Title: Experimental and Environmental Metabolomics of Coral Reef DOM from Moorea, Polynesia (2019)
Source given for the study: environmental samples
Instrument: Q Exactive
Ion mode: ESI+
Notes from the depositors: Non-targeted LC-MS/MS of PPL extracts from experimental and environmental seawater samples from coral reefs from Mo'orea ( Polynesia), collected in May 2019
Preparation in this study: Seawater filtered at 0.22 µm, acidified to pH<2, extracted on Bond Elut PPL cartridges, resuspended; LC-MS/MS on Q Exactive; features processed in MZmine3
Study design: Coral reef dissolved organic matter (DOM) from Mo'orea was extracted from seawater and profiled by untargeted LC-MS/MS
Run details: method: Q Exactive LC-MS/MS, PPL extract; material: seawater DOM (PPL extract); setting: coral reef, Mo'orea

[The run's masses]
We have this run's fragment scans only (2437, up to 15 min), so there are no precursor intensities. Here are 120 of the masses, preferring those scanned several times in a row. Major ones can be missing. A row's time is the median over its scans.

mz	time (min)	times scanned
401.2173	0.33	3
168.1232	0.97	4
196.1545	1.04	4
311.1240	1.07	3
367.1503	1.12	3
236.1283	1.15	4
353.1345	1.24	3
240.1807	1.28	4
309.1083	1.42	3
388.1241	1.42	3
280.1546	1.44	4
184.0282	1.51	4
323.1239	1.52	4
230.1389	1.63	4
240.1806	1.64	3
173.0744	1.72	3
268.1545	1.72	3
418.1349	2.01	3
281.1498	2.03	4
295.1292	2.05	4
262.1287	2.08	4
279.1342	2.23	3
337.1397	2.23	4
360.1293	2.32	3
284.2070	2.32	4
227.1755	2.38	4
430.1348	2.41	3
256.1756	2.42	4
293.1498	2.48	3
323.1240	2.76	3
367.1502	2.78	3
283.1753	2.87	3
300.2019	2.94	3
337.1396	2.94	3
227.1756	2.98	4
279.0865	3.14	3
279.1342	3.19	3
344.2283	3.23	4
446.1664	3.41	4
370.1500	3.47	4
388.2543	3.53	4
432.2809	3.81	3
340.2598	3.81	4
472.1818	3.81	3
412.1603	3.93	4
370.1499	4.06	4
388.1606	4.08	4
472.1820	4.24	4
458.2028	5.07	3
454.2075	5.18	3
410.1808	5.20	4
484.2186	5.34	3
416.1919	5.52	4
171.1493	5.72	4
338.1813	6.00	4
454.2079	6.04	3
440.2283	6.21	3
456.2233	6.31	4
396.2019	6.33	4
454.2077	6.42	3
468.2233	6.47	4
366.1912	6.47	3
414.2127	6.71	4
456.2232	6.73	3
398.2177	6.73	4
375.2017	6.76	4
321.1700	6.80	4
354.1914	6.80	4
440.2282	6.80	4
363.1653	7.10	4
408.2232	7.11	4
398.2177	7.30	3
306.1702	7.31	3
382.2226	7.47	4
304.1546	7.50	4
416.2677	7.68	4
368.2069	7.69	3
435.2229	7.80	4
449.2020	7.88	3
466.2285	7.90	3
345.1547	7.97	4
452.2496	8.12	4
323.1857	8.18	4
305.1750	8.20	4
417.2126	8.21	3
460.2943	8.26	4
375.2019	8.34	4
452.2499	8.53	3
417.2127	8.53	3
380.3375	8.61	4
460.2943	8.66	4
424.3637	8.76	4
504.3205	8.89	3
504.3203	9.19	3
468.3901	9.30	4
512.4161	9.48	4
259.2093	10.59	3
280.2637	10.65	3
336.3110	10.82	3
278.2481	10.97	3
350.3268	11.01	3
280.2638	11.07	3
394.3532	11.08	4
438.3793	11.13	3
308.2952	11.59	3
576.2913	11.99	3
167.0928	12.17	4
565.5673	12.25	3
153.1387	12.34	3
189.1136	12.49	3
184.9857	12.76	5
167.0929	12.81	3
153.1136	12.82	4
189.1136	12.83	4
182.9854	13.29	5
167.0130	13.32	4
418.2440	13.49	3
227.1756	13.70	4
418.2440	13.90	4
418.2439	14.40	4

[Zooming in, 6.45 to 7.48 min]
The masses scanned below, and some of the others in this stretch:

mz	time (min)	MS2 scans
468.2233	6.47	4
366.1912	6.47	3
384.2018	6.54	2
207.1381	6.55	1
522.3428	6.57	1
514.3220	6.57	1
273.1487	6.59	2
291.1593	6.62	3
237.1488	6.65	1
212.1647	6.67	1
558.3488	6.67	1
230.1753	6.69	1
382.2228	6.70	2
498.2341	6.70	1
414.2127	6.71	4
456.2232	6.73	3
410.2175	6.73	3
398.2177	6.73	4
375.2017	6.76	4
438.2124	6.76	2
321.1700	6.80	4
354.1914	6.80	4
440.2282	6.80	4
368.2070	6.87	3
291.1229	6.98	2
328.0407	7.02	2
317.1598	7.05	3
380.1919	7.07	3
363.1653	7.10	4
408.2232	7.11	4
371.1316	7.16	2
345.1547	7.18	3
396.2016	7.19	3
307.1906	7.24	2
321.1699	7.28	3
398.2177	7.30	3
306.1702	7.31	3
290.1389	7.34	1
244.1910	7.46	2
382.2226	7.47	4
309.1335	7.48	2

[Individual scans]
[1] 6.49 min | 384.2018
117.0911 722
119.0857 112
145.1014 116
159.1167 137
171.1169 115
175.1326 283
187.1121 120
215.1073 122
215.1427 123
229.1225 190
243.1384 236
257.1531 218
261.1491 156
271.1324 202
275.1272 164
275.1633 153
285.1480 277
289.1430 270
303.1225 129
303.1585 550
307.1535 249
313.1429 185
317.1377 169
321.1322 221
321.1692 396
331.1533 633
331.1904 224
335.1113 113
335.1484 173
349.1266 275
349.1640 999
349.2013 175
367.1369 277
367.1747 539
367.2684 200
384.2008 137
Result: C19H30NO7+; most likely C19H26O7 as [M+NH4]+. No structure assigned. Estimated probability 0.97.
Annotated peaks:
- 117.0911: C6H13O2+
- 119.0857: C9H11+
- 145.1014: C11H13+
- 159.1167: C12H15+
- 171.1169: C13H15+
- 175.1326: C9H19O3+
- 187.1121: C13H15O+
- 215.1427: C15H19O+
- 243.1384: C16H19O2+
- 257.1531: C17H21O2+
- 261.1491: C16H21O3+
- 271.1324: C17H19O3+
- 275.1272: C16H19O4+
- 285.1480: C18H21O3+
- 289.1430: C17H21O4+
- 303.1225: C17H19O5+
- 303.1585: C18H23O4+
- 307.1535: C17H23O5+
- 313.1429: C19H21O4+
- 321.1692: C18H25O5+
- 335.1484: C18H23O6+
- 349.1640: C19H25O6+
- 367.1747: C19H27O7+
- 384.2008: C19H30NO7+ (precursor)

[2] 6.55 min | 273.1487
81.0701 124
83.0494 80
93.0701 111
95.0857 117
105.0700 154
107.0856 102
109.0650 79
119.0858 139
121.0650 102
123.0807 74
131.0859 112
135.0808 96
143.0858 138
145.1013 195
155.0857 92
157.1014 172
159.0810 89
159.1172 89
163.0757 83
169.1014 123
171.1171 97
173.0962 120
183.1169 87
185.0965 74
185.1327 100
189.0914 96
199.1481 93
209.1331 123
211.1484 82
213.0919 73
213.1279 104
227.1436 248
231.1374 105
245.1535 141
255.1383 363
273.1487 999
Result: Ion formula C17H21O3+; adduct and structure open. Estimated probability 0.99.
Annotated peaks:
- 81.0701: C6H9+
- 83.0494: C5H7O+
- 93.0701: C7H9+
- 95.0857: C7H11+
- 105.0700: C8H9+
- 107.0856: C8H11+
- 109.0650: C7H9O+
- 119.0858: C9H11+
- 121.0650: C8H9O+
- 123.0807: C8H11O+
- 131.0859: C10H11+
- 135.0808: C9H11O+
- 143.0858: C11H11+
- 145.1013: C11H13+
- 155.0857: C12H11+
- 157.1014: C12H13+
- 159.0810: C11H11O+
- 159.1172: C12H15+
- 163.0757: C10H11O2+
- 169.1014: C13H13+
- 171.1171: C13H15+
- 173.0962: C12H13O+
- 183.1169: C14H15+
- 185.0965: C13H13O+
- 185.1327: C14H17+
- 189.0914: C12H13O2+
- 199.1481: C15H19+
- 209.1331: C16H17+
- 211.1484: C16H19+
- 213.0919: C14H13O2+
- 213.1279: C15H17O+
- 227.1436: C16H19O+
- 231.1374: C15H19O2+
- 245.1535: C16H21O2+
- 255.1383: C17H19O2+
- 273.1487: C17H21O3+ (precursor)

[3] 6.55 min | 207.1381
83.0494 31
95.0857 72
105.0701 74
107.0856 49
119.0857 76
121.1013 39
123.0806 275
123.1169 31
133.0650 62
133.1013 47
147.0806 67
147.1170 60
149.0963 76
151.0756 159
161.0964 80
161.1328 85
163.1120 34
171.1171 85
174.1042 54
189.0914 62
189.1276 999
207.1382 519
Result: Ion formula C13H19O2+; adduct and structure open. Estimated probability 1.00.
Annotated peaks:
- 95.0857: C7H11+
- 105.0701: C8H9+
- 107.0856: C8H11+
- 119.0857: C9H11+
- 123.0806: C8H11O+
- 133.0650: C9H9O+
- 133.1013: C10H13+
- 147.0806: C10H11O+
- 147.1170: C11H15+
- 149.0963: C10H13O+
- 151.0756: C9H11O2+
- 161.0964: C11H13O+
- 161.1328: C12H17+
- 171.1171: C13H15+
- 189.1276: C13H17O+
- 207.1382: C13H19O2+ (precursor)

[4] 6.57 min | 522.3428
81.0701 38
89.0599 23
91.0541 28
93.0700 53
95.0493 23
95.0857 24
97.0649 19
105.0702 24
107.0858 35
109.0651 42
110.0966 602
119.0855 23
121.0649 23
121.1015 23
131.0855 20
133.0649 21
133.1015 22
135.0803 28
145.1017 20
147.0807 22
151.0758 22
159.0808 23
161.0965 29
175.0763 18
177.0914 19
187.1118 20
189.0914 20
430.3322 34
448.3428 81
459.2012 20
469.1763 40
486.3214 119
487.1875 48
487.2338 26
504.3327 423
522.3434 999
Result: Ion formula C29H48NO7+; adduct and structure open. Estimated probability 1.00.
Annotated peaks:
- 81.0701: C6H9+
- 91.0541: C7H7+
- 93.0700: C7H9+
- 105.0702: C8H9+
- 107.0858: C8H11+
- 109.0651: C7H9O+
- 110.0966: C7H12N+
- 135.0803: C9H11O+
- 161.0965: C11H13O+
- 430.3322: C27H44NO3+
- 448.3428: C27H46NO4+
- 486.3214: C29H44NO5+
- 504.3327: C29H46NO6+
- 522.3434: C29H48NO7+ (precursor)

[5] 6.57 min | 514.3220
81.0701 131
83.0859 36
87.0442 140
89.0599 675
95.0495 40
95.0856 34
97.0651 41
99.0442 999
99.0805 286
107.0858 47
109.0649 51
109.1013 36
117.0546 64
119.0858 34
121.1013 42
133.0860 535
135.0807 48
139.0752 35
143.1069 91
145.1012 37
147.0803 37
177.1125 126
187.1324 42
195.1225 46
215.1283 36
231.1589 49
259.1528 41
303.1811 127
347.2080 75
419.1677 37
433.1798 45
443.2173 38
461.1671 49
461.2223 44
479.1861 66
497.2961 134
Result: C23H48NO11+; most likely C23H44O11 as [M+NH4]+. No structure assigned. Estimated probability 0.94.
Annotated peaks:
- 81.0701: C6H9+
- 87.0442: C4H7O2+
- 89.0599: C4H9O2+
- 97.0651: C6H9O+
- 99.0442: C5H7O2+
- 99.0805: C6H11O+
- 107.0858: C8H11+
- 109.0649: C7H9O+
- 117.0546: C5H9O3+
- 121.1013: C9H13+
- 133.0860: C6H13O3+
- 135.0807: C9H11O+
- 143.1069: C8H15O2+
- 177.1125: C8H17O4+
- 187.1324: C10H19O3+
- 195.1225: C8H19O5+
- 231.1589: C12H23O4+
- 497.2961: C23H45O11+

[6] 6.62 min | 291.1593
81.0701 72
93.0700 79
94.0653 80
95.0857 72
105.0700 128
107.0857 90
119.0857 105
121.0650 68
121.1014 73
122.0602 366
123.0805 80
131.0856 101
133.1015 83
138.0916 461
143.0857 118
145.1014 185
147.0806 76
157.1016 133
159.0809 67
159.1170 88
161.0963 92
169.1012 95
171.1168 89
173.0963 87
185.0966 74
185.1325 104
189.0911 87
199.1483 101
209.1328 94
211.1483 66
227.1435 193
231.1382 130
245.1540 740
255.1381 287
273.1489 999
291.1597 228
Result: Ion formula C17H23O4+; adduct and structure open. Estimated probability 1.00.
Annotated peaks:
- 81.0701: C6H9+
- 93.0700: C7H9+
- 95.0857: C7H11+
- 105.0700: C8H9+
- 107.0857: C8H11+
- 119.0857: C9H11+
- 121.0650: C8H9O+
- 121.1014: C9H13+
- 123.0805: C8H11O+
- 131.0856: C10H11+
- 133.1015: C10H13+
- 143.0857: C11H11+
- 145.1014: C11H13+
- 147.0806: C10H11O+
- 157.1016: C12H13+
- 159.0809: C11H11O+
- 159.1170: C12H15+
- 161.0963: C11H13O+
- 169.1012: C13H13+
- 171.1168: C13H15+
- 173.0963: C12H13O+
- 185.0966: C13H13O+
- 185.1325: C14H17+
- 189.0911: C12H13O2+
- 199.1483: C15H19+
- 209.1328: C16H17+
- 211.1483: C16H19+
- 227.1435: C16H19O+
- 231.1382: C15H19O2+
- 245.1540: C16H21O2+
- 255.1381: C17H19O2+
- 273.1489: C17H21O3+
- 291.1597: C17H23O4+ (precursor)

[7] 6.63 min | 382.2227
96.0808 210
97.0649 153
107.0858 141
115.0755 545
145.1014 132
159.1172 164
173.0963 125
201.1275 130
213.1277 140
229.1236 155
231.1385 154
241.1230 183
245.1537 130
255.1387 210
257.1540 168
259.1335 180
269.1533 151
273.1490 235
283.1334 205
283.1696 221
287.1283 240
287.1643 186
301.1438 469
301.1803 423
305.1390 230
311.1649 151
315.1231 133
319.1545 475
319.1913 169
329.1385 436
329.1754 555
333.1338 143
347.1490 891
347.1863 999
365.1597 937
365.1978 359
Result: Ion formula C20H32NO6+; adduct and structure open. Estimated probability 1.00.
Annotated peaks:
- 97.0649: C6H9O+
- 107.0858: C8H11+
- 115.0755: C6H11O2+
- 145.1014: C11H13+
- 159.1172: C12H15+
- 173.0963: C12H13O+
- 201.1275: C14H17O+
- 231.1385: C15H19O2+
- 245.1537: C16H21O2+
- 255.1387: C17H19O2+
- 257.1540: C17H21O2+
- 269.1533: C18H21O2+
- 273.1490: C17H21O3+
- 283.1334: C18H19O3+
- 283.1696: C19H23O2+
- 287.1283: C17H19O4+
- 287.1643: C18H23O3+
- 301.1438: C18H21O4+
- 301.1803: C19H25O3+
- 305.1390: C17H21O5+
- 311.1649: C20H23O3+
- 319.1545: C18H23O5+
- 319.1913: C19H27O4+
- 329.1754: C20H25O4+
- 347.1863: C20H27O5+

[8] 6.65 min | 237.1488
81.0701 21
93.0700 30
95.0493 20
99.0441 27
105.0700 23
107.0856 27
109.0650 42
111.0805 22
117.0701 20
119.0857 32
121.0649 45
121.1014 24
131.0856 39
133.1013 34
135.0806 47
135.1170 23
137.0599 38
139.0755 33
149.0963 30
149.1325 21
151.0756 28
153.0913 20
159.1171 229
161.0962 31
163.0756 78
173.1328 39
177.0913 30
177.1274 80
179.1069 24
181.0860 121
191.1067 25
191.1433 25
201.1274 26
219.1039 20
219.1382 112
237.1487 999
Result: Ion formula C14H21O3+; adduct and structure open. Estimated probability 1.00.
Annotated peaks:
- 81.0701: C6H9+
- 93.0700: C7H9+
- 95.0493: C6H7O+
- 99.0441: C5H7O2+
- 105.0700: C8H9+
- 107.0856: C8H11+
- 109.0650: C7H9O+
- 111.0805: C7H11O+
- 117.0701: C9H9+
- 119.0857: C9H11+
- 121.0649: C8H9O+
- 121.1014: C9H13+
- 131.0856: C10H11+
- 133.1013: C10H13+
- 135.0806: C9H11O+
- 135.1170: C10H15+
- 137.0599: C8H9O2+
- 139.0755: C8H11O2+
- 149.0963: C10H13O+
- 149.1325: C11H17+
- 151.0756: C9H11O2+
- 153.0913: C9H13O2+
- 159.1171: C12H15+
- 161.0962: C11H13O+
- 163.0756: C10H11O2+
- 173.1328: C13H17+
- 177.0913: C11H13O2+
- 177.1274: C12H17O+
- 179.1069: C11H15O2+
- 181.0860: C10H13O3+
- 191.1067: C12H15O2+
- 191.1433: C13H19O+
- 201.1274: C14H17O+
- 219.1382: C14H19O2+
- 237.1487: C14H21O3+ (precursor)

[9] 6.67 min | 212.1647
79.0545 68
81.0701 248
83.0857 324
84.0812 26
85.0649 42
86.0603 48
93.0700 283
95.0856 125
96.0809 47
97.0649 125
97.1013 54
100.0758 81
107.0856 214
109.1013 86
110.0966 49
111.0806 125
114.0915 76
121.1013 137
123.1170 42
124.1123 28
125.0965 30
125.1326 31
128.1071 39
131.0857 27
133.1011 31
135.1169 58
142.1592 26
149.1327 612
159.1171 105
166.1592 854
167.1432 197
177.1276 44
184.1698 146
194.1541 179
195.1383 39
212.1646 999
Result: Ion formula C12H22NO2+; adduct and structure open. Estimated probability 1.00.
Annotated peaks:
- 79.0545: C6H7+
- 81.0701: C6H9+
- 83.0857: C6H11+
- 85.0649: C5H9O+
- 86.0603: C4H8NO+
- 93.0700: C7H9+
- 95.0856: C7H11+
- 96.0809: C6H10N+
- 97.0649: C6H9O+
- 97.1013: C7H13+
- 100.0758: C5H10NO+
- 107.0856: C8H11+
- 109.1013: C8H13+
- 110.0966: C7H12N+
- 111.0806: C7H11O+
- 114.0915: C6H12NO+
- 121.1013: C9H13+
- 123.1170: C9H15+
- 128.1071: C7H14NO+
- 135.1169: C10H15+
- 149.1327: C11H17+
- 159.1171: C12H15+
- 166.1592: C11H20N+
- 167.1432: C11H19O+
- 177.1276: C12H17O+
- 184.1698: C11H22NO+
- 194.1541: C12H20NO+
- 195.1383: C12H19O2+
- 212.1646: C12H22NO2+ (precursor)

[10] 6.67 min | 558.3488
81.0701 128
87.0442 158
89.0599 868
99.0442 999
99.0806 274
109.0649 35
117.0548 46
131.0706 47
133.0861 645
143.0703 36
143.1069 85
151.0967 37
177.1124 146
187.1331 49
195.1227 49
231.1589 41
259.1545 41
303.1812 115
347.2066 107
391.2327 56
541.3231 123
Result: C25H52NO12+; most likely C25H48O12 as [M+NH4]+. No structure assigned. Estimated probability 0.99.
Annotated peaks:
- 81.0701: C6H9+
- 87.0442: C4H7O2+
- 89.0599: C4H9O2+
- 99.0442: C5H7O2+
- 99.0806: C6H11O+
- 117.0548: C5H9O3+
- 131.0706: C6H11O3+
- 133.0861: C6H13O3+
- 143.1069: C8H15O2+
- 177.1124: C8H17O4+
- 187.1331: C10H19O3+
- 195.1227: C8H19O5+
- 231.1589: C12H23O4+
- 259.1545: C13H23O5+
- 303.1812: C15H27O6+
- 541.3231: C25H49O12+

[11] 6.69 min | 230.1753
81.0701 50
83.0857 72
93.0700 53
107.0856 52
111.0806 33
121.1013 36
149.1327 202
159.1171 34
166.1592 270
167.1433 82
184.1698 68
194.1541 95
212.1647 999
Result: C12H24NO3+; most likely C12H23NO3 as [M+H]+. No structure assigned. Estimated probability 0.98. Likely class: Fatty Acyls.
Ranked candidates for C12H23NO3 [M+H]+:
- 21% 12-amino-12-oxododecanoic acid, NC(=O)CCCCCCCCCCC(=O)O (in silico)
- 79% none of these
Annotated peaks:
- 81.0701: C6H9+
- 83.0857: C6H11+
- 93.0700: C7H9+
- 107.0856: C8H11+
- 149.1327: C11H17+
- 166.1592: C11H20N+
- 167.1433: C11H19O+
- 184.1698: C11H22NO+
- 194.1541: C12H20NO+
- 212.1647: C12H22NO2+

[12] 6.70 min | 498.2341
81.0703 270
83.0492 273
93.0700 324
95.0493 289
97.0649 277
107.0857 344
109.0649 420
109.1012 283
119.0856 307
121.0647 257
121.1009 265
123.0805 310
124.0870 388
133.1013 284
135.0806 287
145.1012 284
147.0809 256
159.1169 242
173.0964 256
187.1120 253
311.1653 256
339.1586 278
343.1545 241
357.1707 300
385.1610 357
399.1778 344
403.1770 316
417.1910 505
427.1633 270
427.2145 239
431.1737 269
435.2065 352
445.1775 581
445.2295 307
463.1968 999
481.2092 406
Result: C24H36NO10+; most likely C24H32O10 as [M+NH4]+. No structure assigned. Estimated probability 0.95.
Annotated peaks:
- 81.0703: C6H9+
- 83.0492: C5H7O+
- 93.0700: C7H9+
- 95.0493: C6H7O+
- 97.0649: C6H9O+
- 107.0857: C8H11+
- 109.0649: C7H9O+
- 109.1012: C8H13+
- 119.0856: C9H11+
- 121.0647: C8H9O+
- 121.1009: C9H13+
- 123.0805: C8H11O+
- 133.1013: C10H13+
- 135.0806: C9H11O+
- 145.1012: C11H13+
- 147.0809: C10H11O+
- 159.1169: C12H15+
- 173.0964: C12H13O+
- 187.1120: C13H15O+
- 339.1586: C21H23O4+
- 357.1707: C21H25O5+
- 417.1910: C23H29O7+
- 463.1968: C24H31O9+

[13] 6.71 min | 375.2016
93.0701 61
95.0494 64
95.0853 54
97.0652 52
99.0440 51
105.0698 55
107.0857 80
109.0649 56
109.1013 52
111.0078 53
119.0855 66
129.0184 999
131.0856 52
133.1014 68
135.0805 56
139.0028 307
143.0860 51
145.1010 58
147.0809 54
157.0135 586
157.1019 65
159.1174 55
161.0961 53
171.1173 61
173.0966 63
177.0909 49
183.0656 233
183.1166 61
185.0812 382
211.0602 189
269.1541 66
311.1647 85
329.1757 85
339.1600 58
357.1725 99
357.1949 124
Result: Ion formula C18H31O8+; adduct and structure open. Estimated probability 1.00. Likely class: Carboxylic acids and derivatives.
Annotated peaks:
- 93.0701: C7H9+
- 95.0494: C6H7O+
- 95.0853: C7H11+
- 97.0652: C6H9O+
- 99.0440: C5H7O2+
- 105.0698: C8H9+
- 107.0857: C8H11+
- 109.0649: C7H9O+
- 109.1013: C8H13+
- 111.0078: C5H3O3+
- 119.0855: C9H11+
- 129.0184: C5H5O4+
- 131.0856: C10H11+
- 133.1014: C10H13+
- 135.0805: C9H11O+
- 143.0860: C11H11+
- 145.1010: C11H13+
- 147.0809: C10H11O+
- 157.0135: C6H5O5+
- 157.1019: C12H13+
- 159.1174: C12H15+
- 161.0961: C11H13O+
- 171.1173: C13H15+
- 173.0966: C12H13O+
- 177.0909: C11H13O2+
- 183.0656: C9H11O4+
- 183.1166: C14H15+
- 185.0812: C9H13O4+

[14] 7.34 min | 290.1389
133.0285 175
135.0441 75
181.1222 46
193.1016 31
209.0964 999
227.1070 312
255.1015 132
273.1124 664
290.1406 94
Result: C16H20NO4+; most likely C16H16O4 as [M+NH4]+. No structure assigned. Estimated probability 0.90.
Annotated peaks:
- 133.0285: C8H5O2+
- 135.0441: C8H7O2+
- 181.1222: C11H17O2+
- 209.0964: C15H13O+
- 227.1070: C15H15O2+
- 255.1015: C16H15O3+
- 273.1124: C16H17O4+
- 290.1406: C16H20NO4+ (precursor)

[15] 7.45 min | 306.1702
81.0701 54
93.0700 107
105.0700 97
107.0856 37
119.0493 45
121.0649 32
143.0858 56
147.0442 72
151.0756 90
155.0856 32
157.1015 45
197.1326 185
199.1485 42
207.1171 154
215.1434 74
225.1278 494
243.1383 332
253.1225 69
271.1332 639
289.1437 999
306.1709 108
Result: C17H24NO4+; most likely C17H20O4 as [M+NH4]+. No structure assigned. Estimated probability 0.99.
Annotated peaks:
- 81.0701: C6H9+
- 93.0700: C7H9+
- 105.0700: C8H9+
- 119.0493: C8H7O+
- 143.0858: C11H11+
- 147.0442: C9H7O2+
- 151.0756: C9H11O2+
- 157.1015: C12H13+
- 197.1326: C15H17+
- 199.1485: C15H19+
- 207.1171: C16H15+
- 215.1434: C15H19O+
- 225.1278: C16H17O+
- 243.1383: C16H19O2+
- 253.1225: C17H17O2+
- 271.1332: C17H19O3+
- 289.1437: C17H21O4+
- 306.1709: C17H24NO4+ (precursor)

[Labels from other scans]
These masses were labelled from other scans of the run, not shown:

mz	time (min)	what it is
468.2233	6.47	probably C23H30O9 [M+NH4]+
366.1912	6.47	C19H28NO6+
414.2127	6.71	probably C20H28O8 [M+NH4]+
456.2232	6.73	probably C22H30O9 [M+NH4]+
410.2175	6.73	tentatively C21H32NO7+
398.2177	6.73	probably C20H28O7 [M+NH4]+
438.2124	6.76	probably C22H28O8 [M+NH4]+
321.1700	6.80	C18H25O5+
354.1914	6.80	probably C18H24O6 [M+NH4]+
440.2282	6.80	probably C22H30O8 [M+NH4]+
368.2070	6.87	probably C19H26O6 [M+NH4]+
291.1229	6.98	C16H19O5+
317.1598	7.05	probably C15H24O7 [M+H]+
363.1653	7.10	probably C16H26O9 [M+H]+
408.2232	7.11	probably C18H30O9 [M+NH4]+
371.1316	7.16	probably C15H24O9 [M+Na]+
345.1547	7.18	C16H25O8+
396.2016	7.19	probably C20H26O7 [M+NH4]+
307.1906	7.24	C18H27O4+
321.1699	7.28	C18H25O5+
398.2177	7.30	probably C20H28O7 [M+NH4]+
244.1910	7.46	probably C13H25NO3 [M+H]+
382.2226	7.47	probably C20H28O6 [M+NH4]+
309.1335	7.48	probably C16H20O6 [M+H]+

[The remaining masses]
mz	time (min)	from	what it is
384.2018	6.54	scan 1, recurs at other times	probably C19H26O7 [M+NH4]+ (perhaps background, or a peak's tail)
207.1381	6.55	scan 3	C13H19O2+
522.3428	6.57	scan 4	C29H48NO7+
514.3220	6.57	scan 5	probably C23H44O11 [M+NH4]+, in a PEG-type series, so probably a contaminant
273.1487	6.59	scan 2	C17H21O3+
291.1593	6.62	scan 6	C17H23O4+
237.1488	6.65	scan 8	C14H21O3+
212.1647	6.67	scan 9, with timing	probably [M+H-H2O]+ of the molecule that gives 230.1753 (C12H23NO3)
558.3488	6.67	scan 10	probably C25H48O12 [M+NH4]+, in a PEG-type series, so probably a contaminant
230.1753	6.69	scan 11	probably C12H23NO3 [M+H]+
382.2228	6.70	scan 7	C20H32NO6+
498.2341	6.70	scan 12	probably C24H32O10 [M+NH4]+
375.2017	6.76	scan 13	C18H31O8+
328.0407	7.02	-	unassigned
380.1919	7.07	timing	probably [M+NH4]+ of the molecule that gives 363.1653 (C16H26O9)
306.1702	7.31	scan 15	probably C17H20O4 [M+NH4]+
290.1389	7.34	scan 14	probably C16H16O4 [M+NH4]+

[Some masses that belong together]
- At 6.69 min, 2 masses probably come from one molecule, C12H23NO3: 230.1753 [M+H]+ and 212.1647 [M+H-H2O]+.
- At 7.10 min, 2 masses probably come from one molecule, C16H26O9: 363.1653 [M+H]+ and 380.1919 [M+NH4]+.